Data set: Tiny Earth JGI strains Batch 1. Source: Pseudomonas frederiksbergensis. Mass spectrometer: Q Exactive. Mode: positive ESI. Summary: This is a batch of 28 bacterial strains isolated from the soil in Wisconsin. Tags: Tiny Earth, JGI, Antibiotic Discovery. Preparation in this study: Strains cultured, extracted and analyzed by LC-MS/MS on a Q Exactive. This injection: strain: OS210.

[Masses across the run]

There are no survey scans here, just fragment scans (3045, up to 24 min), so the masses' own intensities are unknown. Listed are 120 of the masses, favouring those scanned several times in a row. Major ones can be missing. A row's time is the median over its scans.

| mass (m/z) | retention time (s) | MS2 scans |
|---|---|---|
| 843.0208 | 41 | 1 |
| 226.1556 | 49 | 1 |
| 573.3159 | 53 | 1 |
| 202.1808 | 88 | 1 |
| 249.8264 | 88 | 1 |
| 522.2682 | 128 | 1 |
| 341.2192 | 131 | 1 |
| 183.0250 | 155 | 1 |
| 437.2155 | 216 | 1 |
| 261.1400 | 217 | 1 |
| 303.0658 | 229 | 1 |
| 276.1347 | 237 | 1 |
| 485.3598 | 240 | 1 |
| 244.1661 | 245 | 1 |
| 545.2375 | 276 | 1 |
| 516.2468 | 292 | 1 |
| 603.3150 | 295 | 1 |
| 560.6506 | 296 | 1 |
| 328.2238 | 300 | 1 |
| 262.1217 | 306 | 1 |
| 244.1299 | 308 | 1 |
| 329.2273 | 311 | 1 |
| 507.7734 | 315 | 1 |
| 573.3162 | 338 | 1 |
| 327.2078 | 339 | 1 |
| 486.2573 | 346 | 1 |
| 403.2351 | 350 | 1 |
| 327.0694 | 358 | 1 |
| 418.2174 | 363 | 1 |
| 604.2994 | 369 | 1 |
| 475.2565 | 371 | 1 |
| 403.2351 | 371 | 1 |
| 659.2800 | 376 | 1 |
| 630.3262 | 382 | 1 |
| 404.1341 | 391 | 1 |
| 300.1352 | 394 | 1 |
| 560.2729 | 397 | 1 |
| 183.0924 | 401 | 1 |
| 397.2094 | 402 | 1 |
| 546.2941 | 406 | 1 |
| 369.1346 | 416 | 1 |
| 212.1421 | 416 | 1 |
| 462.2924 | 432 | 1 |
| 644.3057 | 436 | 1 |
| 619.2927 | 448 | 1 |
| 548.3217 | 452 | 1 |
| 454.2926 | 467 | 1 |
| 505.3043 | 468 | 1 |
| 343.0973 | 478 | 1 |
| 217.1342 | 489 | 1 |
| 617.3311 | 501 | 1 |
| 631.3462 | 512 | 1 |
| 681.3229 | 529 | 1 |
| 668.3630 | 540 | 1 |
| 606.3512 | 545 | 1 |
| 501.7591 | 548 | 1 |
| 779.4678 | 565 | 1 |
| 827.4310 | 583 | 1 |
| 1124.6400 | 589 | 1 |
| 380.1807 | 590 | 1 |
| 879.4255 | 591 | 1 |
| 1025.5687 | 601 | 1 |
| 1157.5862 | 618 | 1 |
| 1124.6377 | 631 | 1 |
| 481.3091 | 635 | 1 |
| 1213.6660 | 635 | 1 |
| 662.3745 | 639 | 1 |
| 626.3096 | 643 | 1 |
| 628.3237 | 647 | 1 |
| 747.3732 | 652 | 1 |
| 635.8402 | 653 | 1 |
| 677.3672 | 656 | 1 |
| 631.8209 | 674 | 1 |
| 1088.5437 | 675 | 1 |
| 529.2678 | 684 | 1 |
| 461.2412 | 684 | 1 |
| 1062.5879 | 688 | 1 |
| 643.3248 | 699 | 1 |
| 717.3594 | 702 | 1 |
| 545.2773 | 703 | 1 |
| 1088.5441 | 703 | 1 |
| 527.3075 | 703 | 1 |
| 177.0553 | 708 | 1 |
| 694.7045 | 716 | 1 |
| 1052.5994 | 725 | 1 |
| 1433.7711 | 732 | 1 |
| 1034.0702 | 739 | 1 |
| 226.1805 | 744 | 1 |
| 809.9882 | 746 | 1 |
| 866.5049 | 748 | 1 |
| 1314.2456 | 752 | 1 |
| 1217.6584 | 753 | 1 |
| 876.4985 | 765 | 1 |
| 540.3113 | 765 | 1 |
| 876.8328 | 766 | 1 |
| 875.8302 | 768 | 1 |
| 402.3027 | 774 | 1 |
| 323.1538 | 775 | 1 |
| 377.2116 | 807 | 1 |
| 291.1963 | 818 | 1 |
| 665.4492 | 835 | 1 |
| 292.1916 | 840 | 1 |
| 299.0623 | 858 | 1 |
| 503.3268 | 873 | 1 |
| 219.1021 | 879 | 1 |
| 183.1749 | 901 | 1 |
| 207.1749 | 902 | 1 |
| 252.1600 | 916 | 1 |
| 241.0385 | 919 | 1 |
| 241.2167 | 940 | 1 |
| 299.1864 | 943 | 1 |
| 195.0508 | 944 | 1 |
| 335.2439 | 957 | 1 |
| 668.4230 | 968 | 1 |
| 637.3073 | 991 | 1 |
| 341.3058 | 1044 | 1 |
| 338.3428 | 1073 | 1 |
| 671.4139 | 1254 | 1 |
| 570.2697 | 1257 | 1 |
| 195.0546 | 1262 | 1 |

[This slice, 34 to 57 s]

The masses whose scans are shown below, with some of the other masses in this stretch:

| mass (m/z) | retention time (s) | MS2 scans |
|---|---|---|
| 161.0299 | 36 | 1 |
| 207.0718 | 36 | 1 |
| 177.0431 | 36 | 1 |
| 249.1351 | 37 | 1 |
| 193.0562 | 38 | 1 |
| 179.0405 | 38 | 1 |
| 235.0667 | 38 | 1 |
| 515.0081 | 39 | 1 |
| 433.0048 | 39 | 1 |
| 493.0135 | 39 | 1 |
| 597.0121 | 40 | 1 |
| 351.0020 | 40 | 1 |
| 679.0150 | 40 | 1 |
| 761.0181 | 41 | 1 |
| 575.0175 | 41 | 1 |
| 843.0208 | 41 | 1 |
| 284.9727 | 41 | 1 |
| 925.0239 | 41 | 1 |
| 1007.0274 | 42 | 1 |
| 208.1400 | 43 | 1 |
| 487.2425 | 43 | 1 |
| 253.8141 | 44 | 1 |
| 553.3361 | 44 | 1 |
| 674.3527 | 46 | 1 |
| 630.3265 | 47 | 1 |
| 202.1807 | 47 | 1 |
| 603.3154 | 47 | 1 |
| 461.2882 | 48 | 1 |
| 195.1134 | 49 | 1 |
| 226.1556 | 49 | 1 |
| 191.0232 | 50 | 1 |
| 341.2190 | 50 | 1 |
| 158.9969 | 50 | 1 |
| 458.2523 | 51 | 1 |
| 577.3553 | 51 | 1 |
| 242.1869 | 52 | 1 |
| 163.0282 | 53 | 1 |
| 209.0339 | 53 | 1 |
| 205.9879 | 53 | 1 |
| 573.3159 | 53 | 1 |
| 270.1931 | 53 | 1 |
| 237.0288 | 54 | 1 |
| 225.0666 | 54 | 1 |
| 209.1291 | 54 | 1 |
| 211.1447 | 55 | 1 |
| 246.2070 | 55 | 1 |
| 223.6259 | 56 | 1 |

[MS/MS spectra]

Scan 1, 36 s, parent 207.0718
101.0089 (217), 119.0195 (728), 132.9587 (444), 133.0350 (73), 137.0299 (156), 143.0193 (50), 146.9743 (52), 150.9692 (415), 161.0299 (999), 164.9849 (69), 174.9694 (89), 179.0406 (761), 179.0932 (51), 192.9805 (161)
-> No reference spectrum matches. No formula scored well. Neutral losses: C2H4 to 179.0406, C2H6O to 161.0299.

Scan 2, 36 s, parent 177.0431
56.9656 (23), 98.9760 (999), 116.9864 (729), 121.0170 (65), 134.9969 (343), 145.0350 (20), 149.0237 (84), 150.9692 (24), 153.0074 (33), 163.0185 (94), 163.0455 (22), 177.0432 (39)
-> Probably not a sample metabolite as such: calcium adduct ion, CaC5H13O4+.

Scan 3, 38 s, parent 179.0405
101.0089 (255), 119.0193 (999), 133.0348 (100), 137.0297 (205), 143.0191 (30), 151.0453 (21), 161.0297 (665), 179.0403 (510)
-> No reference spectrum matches. No formula scored well. Neutral losses: H2O to 161.0297, C2H2O to 137.0297, CH2O2 to 133.0348, C2H4O2 to 119.0193.

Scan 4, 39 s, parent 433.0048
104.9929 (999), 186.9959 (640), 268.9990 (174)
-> Probably not a sample metabolite as such: salt cluster ion, C10H15O10Na6+.

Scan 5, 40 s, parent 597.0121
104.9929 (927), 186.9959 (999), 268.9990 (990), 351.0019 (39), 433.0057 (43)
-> Probably not a sample metabolite as such: salt cluster ion, C14H21O14Na8+.

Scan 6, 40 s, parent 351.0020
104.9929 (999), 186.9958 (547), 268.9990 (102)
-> Probably not a sample metabolite as such: salt cluster ion, C8H12O8Na5+.

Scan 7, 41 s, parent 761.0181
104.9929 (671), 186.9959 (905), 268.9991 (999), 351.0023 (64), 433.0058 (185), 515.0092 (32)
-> Probably not a sample metabolite as such: salt cluster ion, C18H27O18Na10+.

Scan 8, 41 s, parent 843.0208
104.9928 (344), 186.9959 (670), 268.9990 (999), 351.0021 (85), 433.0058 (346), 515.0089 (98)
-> Probably not a sample metabolite as such: salt cluster ion, C20H30O20Na11+.

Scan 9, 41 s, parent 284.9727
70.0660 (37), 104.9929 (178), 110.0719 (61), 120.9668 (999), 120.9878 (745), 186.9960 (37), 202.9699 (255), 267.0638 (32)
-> Reads as inorganic or metal-containing ion.

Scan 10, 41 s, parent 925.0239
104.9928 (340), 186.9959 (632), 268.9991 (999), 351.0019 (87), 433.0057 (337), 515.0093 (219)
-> Probably not a sample metabolite as such: salt cluster ion, C22H33O22Na12+.

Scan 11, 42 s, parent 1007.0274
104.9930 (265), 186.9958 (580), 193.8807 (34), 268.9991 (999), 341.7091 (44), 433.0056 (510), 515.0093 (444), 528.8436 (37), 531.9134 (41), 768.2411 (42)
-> Probably not a sample metabolite as such: salt cluster ion, C24H36O24Na13+.

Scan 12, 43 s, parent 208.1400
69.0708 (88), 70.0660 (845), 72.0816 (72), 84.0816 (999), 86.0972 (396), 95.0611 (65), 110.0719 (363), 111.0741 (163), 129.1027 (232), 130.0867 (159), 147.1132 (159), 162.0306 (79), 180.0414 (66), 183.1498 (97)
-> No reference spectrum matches. No formula scored well.

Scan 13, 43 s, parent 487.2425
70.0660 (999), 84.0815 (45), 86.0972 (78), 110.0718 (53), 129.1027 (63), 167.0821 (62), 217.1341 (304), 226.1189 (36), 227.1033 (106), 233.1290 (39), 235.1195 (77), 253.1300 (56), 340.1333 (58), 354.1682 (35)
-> Ion C22H31N8O5+, likely [M+H]+ of C22H30N8O5; structure open. Class: Polypeptides. A better scan would help confirm this.
Structure candidates for C22H30N8O5 [M+H]+, most likely first: O=C(O)C(Cc1cnc[nH]1)NC(=O)C1CCCN1C(=O)C(Cc1cnc[nH]1)NC(=O)C1CCCN1 (in silico), p=0.17; other, p=0.83
Assigned peaks: 70.0660: C4H8N+; 84.0815: C5H10N+; 86.0972: C5H12N+; 110.0718: C5H8N3+; 129.1027: C6H13N2O+; 167.0821: C8H11N2O2+; 217.1341: C13H17N2O+; 227.1033: C10H15N2O4+; 235.1195: C11H15N4O2+; 253.1300: C11H17N4O3+

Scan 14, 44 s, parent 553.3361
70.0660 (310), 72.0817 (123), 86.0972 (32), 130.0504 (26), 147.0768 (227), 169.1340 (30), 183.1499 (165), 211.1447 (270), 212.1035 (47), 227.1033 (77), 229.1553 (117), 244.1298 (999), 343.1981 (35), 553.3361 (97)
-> Tentatively CC(C)CC(N)C(=O)N1CCCC1C(=O)NC(C(=O)N1CCCC1C(=O)NC(CCC(N)=O)C(=O)O)C(C)C or a related isomer (C26H44N6O7, [M+H]+).
Structure candidates for C26H44N6O7 [M+H]+, most likely first: CC(C)CC(N)C(=O)N1CCCC1C(=O)NC(C(=O)N1CCCC1C(=O)NC(CCC(N)=O)C(=O)O)C(C)C, p=0.33; other, p=0.67
Assigned peaks: 70.0660: C4H8N+; 72.0817: C4H10N+; 147.0768: C5H11N2O3+; 183.1499: C10H19N2O+; 211.1447: C11H19N2O2+; 212.1035: C9H14N3O3+; 227.1033: C10H15N2O4+; 229.1553: C11H21N2O3+; 244.1298: C10H18N3O4+; 553.3361: C26H45N6O7+ (precursor)

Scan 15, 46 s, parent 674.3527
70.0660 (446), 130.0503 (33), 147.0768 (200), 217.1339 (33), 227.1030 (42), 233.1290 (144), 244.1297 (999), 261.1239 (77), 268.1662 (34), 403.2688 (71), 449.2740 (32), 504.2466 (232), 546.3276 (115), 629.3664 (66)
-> Tentatively CC(N)C(=O)NC(C(=O)N1CCCC1C(=O)NC(Cc1ccc(O)cc1)C(=O)N1CCCC1C(=O)NC(CCC(N)=O)C(=O)O)C(C)C or a related isomer (C32H47N7O9, [M+H]+). Class: Carboxylic acids and derivatives.
Structure candidates for C32H47N7O9 [M+H]+, most likely first: CC(N)C(=O)NC(C(=O)N1CCCC1C(=O)NC(Cc1ccc(O)cc1)C(=O)N1CCCC1C(=O)NC(CCC(N)=O)C(=O)O)C(C)C, p=0.34; other, p=0.66
Assigned peaks: 70.0660: C4H8N+; 147.0768: C5H11N2O3+; 227.1030: C10H15N2O4+; 233.1290: C13H17N2O2+; 244.1297: C10H18N3O4+; 261.1239: C14H17N2O3+; 403.2688: C17H35N6O5+; 504.2466: C24H34N5O7+ loss of C8H14N2O2

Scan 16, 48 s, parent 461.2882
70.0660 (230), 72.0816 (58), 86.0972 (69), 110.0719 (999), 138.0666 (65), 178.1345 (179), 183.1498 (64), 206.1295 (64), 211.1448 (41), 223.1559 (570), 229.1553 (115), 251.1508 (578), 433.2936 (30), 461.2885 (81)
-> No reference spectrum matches. Ranked ion formulas (unconfirmed): C23H37N6O4+, score 0.13. Low-mass fragments fit 138.0666 C6H8N3O+, 110.0719 C5H8N3+, 86.0972 C5H12N+.

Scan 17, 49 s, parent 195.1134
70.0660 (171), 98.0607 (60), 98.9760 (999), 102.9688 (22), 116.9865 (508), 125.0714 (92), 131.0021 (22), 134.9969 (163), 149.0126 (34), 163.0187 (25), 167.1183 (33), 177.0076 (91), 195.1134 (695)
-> Tentative composition C10H15N2O2+. Some main peaks are unassigned, so the spectrum may be mixed.

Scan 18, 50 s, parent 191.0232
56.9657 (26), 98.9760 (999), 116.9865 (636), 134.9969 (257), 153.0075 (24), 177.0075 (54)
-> Probably not a sample metabolite as such: calcium adduct ion, CaC5H11O5+.

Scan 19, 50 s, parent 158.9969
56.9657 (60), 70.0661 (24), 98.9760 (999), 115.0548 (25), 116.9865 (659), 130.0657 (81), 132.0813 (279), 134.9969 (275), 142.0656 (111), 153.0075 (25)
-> Probably not a sample metabolite as such: calcium adduct ion, CaC4H7O4+.

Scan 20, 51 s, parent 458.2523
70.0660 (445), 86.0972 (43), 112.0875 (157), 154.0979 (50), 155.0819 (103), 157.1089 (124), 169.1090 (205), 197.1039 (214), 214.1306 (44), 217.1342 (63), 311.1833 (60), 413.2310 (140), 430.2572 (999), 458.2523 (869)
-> Tentative composition C22H32N7O4+. Class: Carboxylic acids and derivatives.
Structure candidates for C22H31N7O4 [M+H]+, most likely first: N=C(N)NCCCC1NC(=O)CNC(=O)C2CCCN2C(=O)C(Cc2ccccc2)NC1=O (in silico), p=0.08; N=C(N)NCCCC1NC(=O)C(Cc2ccccc2)NC(=O)C2CCCN2C(=O)CNC1=O (in silico), p=0.04; other, p=0.88
Assigned peaks: 70.0660: C4H8N+; 86.0972: C5H12N+; 112.0875: C5H10N3+; 154.0979: C7H12N3O+; 155.0819: C7H11N2O2+; 157.1089: C6H13N4O+; 169.1090: C7H13N4O+; 197.1039: C8H13N4O2+; 214.1306: C8H16N5O2+; 217.1342: C13H17N2O+; 311.1833: C13H23N6O3+ loss of C9H9NO; 413.2310: C21H29N6O3+ loss of CH3NO; 430.2572: C21H32N7O3+ loss of CO; 458.2523: C22H32N7O4+ (precursor)

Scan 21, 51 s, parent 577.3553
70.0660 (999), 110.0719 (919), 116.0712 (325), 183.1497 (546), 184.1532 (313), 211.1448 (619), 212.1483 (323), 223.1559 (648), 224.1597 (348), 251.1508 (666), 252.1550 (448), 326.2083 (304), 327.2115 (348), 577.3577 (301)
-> Tentative composition C28H46N7O6+. The selected precursor is its M+1 isotope peak.

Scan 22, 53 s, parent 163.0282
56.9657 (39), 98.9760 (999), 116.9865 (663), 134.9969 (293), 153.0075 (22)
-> Reads as inorganic or metal-containing ion.

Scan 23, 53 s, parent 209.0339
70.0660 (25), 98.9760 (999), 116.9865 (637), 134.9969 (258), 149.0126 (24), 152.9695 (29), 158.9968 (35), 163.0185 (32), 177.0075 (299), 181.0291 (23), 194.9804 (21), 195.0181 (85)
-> Probably not a sample metabolite as such: calcium adduct ion, CaC5H13O6+.

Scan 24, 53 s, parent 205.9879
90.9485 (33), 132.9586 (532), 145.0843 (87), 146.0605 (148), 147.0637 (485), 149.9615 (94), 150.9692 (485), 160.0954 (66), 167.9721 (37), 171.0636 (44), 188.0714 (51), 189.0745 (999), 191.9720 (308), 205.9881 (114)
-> Probably not a sample metabolite as such: iron adduct ion, FeC5H10O5+.

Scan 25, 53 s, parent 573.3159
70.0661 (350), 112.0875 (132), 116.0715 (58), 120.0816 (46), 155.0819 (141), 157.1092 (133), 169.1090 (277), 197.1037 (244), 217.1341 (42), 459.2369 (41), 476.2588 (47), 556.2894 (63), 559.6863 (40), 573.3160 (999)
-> Tentatively NC(N)=NCCCC(N)C(=O)NCC(=O)N1CCCC1C(=O)NC(Cc1ccccc1)C(=O)N1CCCC1C(=O)O or a related isomer (C27H40N8O6, [M+H]+). Class: Polypeptides.
Assigned peaks: 70.0661: C4H8N+; 112.0875: C5H10N3+; 116.0715: C5H10NO2+; 120.0816: C8H10N+; 155.0819: C7H11N2O2+; 157.1092: C6H13N4O+; 169.1090: C7H13N4O+; 197.1037: C8H13N4O2+; 217.1341: C13H17N2O+; 459.2369: C22H31N6O5+ loss of C5H10N2O; 556.2894: C27H38N7O6+ loss of NH3; 573.3160: C27H41N8O6+ (precursor)

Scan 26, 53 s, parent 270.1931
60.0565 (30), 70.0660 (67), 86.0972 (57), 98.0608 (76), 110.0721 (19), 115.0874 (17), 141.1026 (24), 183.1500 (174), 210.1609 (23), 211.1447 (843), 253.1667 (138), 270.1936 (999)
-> Tentatively cyclo(L-Leu-Arg), CC(C)CC1NC(=O)C(CCCNC(=N)N)NC1=O or a related isomer (C12H23N5O2, [M+H]+). Class: Carboxylic acids and derivatives.
Structure candidates for C12H23N5O2 [M+H]+, most likely first: cyclo(L-Leu-Arg), CC(C)CC1NC(=O)C(CCCNC(=N)N)NC1=O, p=0.21; CCC(C)C1NC(=O)C(CCCNC(=N)N)NC1=O (in silico), p=0.08; other, p=0.71
Assigned peaks: 70.0660: C4H8N+; 86.0972: C5H12N+ loss of C7H12N4O2; 98.0608: C5H8NO+ loss of C7H16N4O; 183.1500: C10H19N2O+ loss of C2H5N3O; 211.1447: C11H19N2O2+ loss of CH5N3; 253.1667: C12H21N4O2+ loss of NH3; 270.1936: C12H24N5O2+ (precursor)

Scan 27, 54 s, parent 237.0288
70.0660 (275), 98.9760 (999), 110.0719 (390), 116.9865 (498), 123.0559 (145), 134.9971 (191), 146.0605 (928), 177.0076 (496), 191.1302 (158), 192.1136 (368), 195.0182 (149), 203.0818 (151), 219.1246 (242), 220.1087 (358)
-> Probably not a sample metabolite as such: calcium adduct ion, CaC7H12NO4Na+. A better scan would help confirm this.

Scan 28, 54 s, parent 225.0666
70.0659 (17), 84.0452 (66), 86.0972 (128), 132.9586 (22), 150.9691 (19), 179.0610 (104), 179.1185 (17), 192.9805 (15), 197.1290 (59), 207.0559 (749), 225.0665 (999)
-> [M+H]+ of C13H8N2O2; best candidate, uncertain: phenazine-1-carboxylic acid, O=C(O)c1cccc2nc3ccccc3nc12. Class: Diazanaphthalenes.
Structure candidates for C13H8N2O2 [M+H]+, most likely first: phenazine-1-carboxylic acid, O=C(O)c1cccc2nc3ccccc3nc12, p=0.57; other, p=0.43
Assigned peaks: 179.0610: C12H7N2+ loss of CH2O2; 207.0559: C13H7N2O+ loss of H2O; 225.0665: C13H9N2O2+ (precursor)

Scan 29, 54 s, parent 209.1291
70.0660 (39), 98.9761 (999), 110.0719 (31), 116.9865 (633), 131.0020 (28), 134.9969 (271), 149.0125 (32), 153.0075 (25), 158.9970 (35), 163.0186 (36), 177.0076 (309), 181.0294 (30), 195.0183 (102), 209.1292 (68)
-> Tentative composition C11H17N2O2+. Another ion of the same compound would help confirm this. Some main peaks are unassigned, so the spectrum may be mixed.

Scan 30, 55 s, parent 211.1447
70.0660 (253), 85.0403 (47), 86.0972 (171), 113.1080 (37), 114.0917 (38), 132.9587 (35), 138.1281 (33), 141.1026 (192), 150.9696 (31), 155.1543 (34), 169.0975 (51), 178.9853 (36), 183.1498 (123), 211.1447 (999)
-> Tentatively Cyclo(proline-leucine), CC(C)CC1NC(=O)C2CCCN2C1=O or a related isomer (C11H18N2O2, [M+H]+). Class: Carboxylic acids and derivatives.
Structure candidates for C11H18N2O2 [M+H]+, most likely first: Cyclo(proline-leucine), CC(C)CC1NC(=O)C2CCCN2C1=O, p=0.46; other, p=0.54
Assigned peaks: 70.0660: C4H8N+ loss of C7H11NO2; 85.0403: C3H5N2O+ loss of C8H14O; 86.0972: C5H12N+ loss of C6H7NO2; 113.1080: C6H13N2+ loss of C5H6O2; 114.0917: C6H12NO+ loss of C5H7NO; 138.1281: C9H16N+ loss of C2H3NO2; 141.1026: C7H13N2O+ loss of C4H6O; 155.1543: C9H19N2+ loss of C2O2; 169.0975: C8H13N2O2+ loss of C3H6; 183.1498: C10H19N2O+ loss of CO; 211.1447: C11H19N2O2+ (precursor)

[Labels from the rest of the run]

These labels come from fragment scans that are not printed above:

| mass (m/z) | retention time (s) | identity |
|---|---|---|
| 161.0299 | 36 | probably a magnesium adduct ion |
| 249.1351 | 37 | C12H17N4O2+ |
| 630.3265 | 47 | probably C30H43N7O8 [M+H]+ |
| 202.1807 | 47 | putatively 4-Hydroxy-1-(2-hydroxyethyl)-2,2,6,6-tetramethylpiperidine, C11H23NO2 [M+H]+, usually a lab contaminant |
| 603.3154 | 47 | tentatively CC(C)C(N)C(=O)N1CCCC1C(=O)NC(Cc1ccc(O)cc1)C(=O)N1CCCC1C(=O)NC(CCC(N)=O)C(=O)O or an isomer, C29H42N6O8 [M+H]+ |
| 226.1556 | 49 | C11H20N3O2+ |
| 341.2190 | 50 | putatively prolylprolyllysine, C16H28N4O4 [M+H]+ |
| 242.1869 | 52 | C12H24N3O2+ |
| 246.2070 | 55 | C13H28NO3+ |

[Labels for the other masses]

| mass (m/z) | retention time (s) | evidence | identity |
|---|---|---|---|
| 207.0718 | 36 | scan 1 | no label |
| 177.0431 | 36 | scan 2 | probably a calcium adduct ion |
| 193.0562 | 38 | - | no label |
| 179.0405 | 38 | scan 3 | no label |
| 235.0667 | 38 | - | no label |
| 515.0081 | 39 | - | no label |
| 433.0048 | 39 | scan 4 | probably a salt cluster ion |
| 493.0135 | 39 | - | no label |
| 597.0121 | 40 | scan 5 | probably a salt cluster ion |
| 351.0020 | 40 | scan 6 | probably a salt cluster ion |
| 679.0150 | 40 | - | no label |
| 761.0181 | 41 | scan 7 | probably a salt cluster ion |
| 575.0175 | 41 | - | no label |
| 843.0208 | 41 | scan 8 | probably a salt cluster ion |
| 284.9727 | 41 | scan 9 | probably an inorganic or metal-containing ion |
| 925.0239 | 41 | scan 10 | probably a salt cluster ion |
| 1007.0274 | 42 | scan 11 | probably a salt cluster ion |
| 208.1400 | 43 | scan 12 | no label |
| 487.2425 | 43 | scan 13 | probably C22H30N8O5 [M+H]+ |
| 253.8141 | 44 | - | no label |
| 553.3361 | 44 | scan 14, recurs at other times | tentatively CC(C)CC(N)C(=O)N1CCCC1C(=O)NC(C(=O)N1CCCC1C(=O)NC(CCC(N)=O)C(=O)O)C(C)C or an isomer, C26H44N6O7 [M+H]+ (perhaps background, or a peak's tail) |
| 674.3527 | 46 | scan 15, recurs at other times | tentatively CC(N)C(=O)NC(C(=O)N1CCCC1C(=O)NC(Cc1ccc(O)cc1)C(=O)N1CCCC1C(=O)NC(CCC(N)=O)C(=O)O)C(C)C or an isomer, C32H47N7O9 [M+H]+ (perhaps background, or a peak's tail) |
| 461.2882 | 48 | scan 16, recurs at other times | no label (perhaps background, or a peak's tail) |
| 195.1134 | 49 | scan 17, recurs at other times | tentatively C10H15N2O2+ (the spectrum may be mixed) (perhaps background, or a peak's tail) |
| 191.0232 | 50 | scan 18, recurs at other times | probably a calcium adduct ion (perhaps background, or a peak's tail) |
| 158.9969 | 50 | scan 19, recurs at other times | probably a calcium adduct ion (perhaps background, or a peak's tail) |
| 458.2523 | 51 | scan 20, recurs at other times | tentatively C22H32N7O4+ (perhaps background, or a peak's tail) |
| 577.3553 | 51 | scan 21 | perhaps an isotope peak of C28H46N7O6+ |
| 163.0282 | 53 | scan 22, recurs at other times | probably an inorganic or metal-containing ion (perhaps background, or a peak's tail) |
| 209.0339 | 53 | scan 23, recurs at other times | probably a calcium adduct ion (perhaps background, or a peak's tail) |
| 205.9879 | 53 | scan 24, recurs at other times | probably an iron adduct ion (perhaps background, or a peak's tail) |
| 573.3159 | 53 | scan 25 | tentatively NC(N)=NCCCC(N)C(=O)NCC(=O)N1CCCC1C(=O)NC(Cc1ccccc1)C(=O)N1CCCC1C(=O)O or an isomer, C27H40N8O6 [M+H]+ |
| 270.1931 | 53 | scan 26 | tentatively cyclo(L-Leu-Arg) or an isomer, C12H23N5O2 [M+H]+ |
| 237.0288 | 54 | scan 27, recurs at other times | probably a calcium adduct ion (perhaps background, or a peak's tail) |
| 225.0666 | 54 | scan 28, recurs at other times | tentatively phenazine-1-carboxylic acid, C13H8N2O2 [M+H]+ (perhaps background, or a peak's tail) |
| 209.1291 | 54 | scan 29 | tentatively C11H17N2O2+ (the spectrum may be mixed) |
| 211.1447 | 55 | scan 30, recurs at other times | tentatively Cyclo(proline-leucine) or an isomer, C11H18N2O2 [M+H]+ (perhaps background, or a peak's tail) |
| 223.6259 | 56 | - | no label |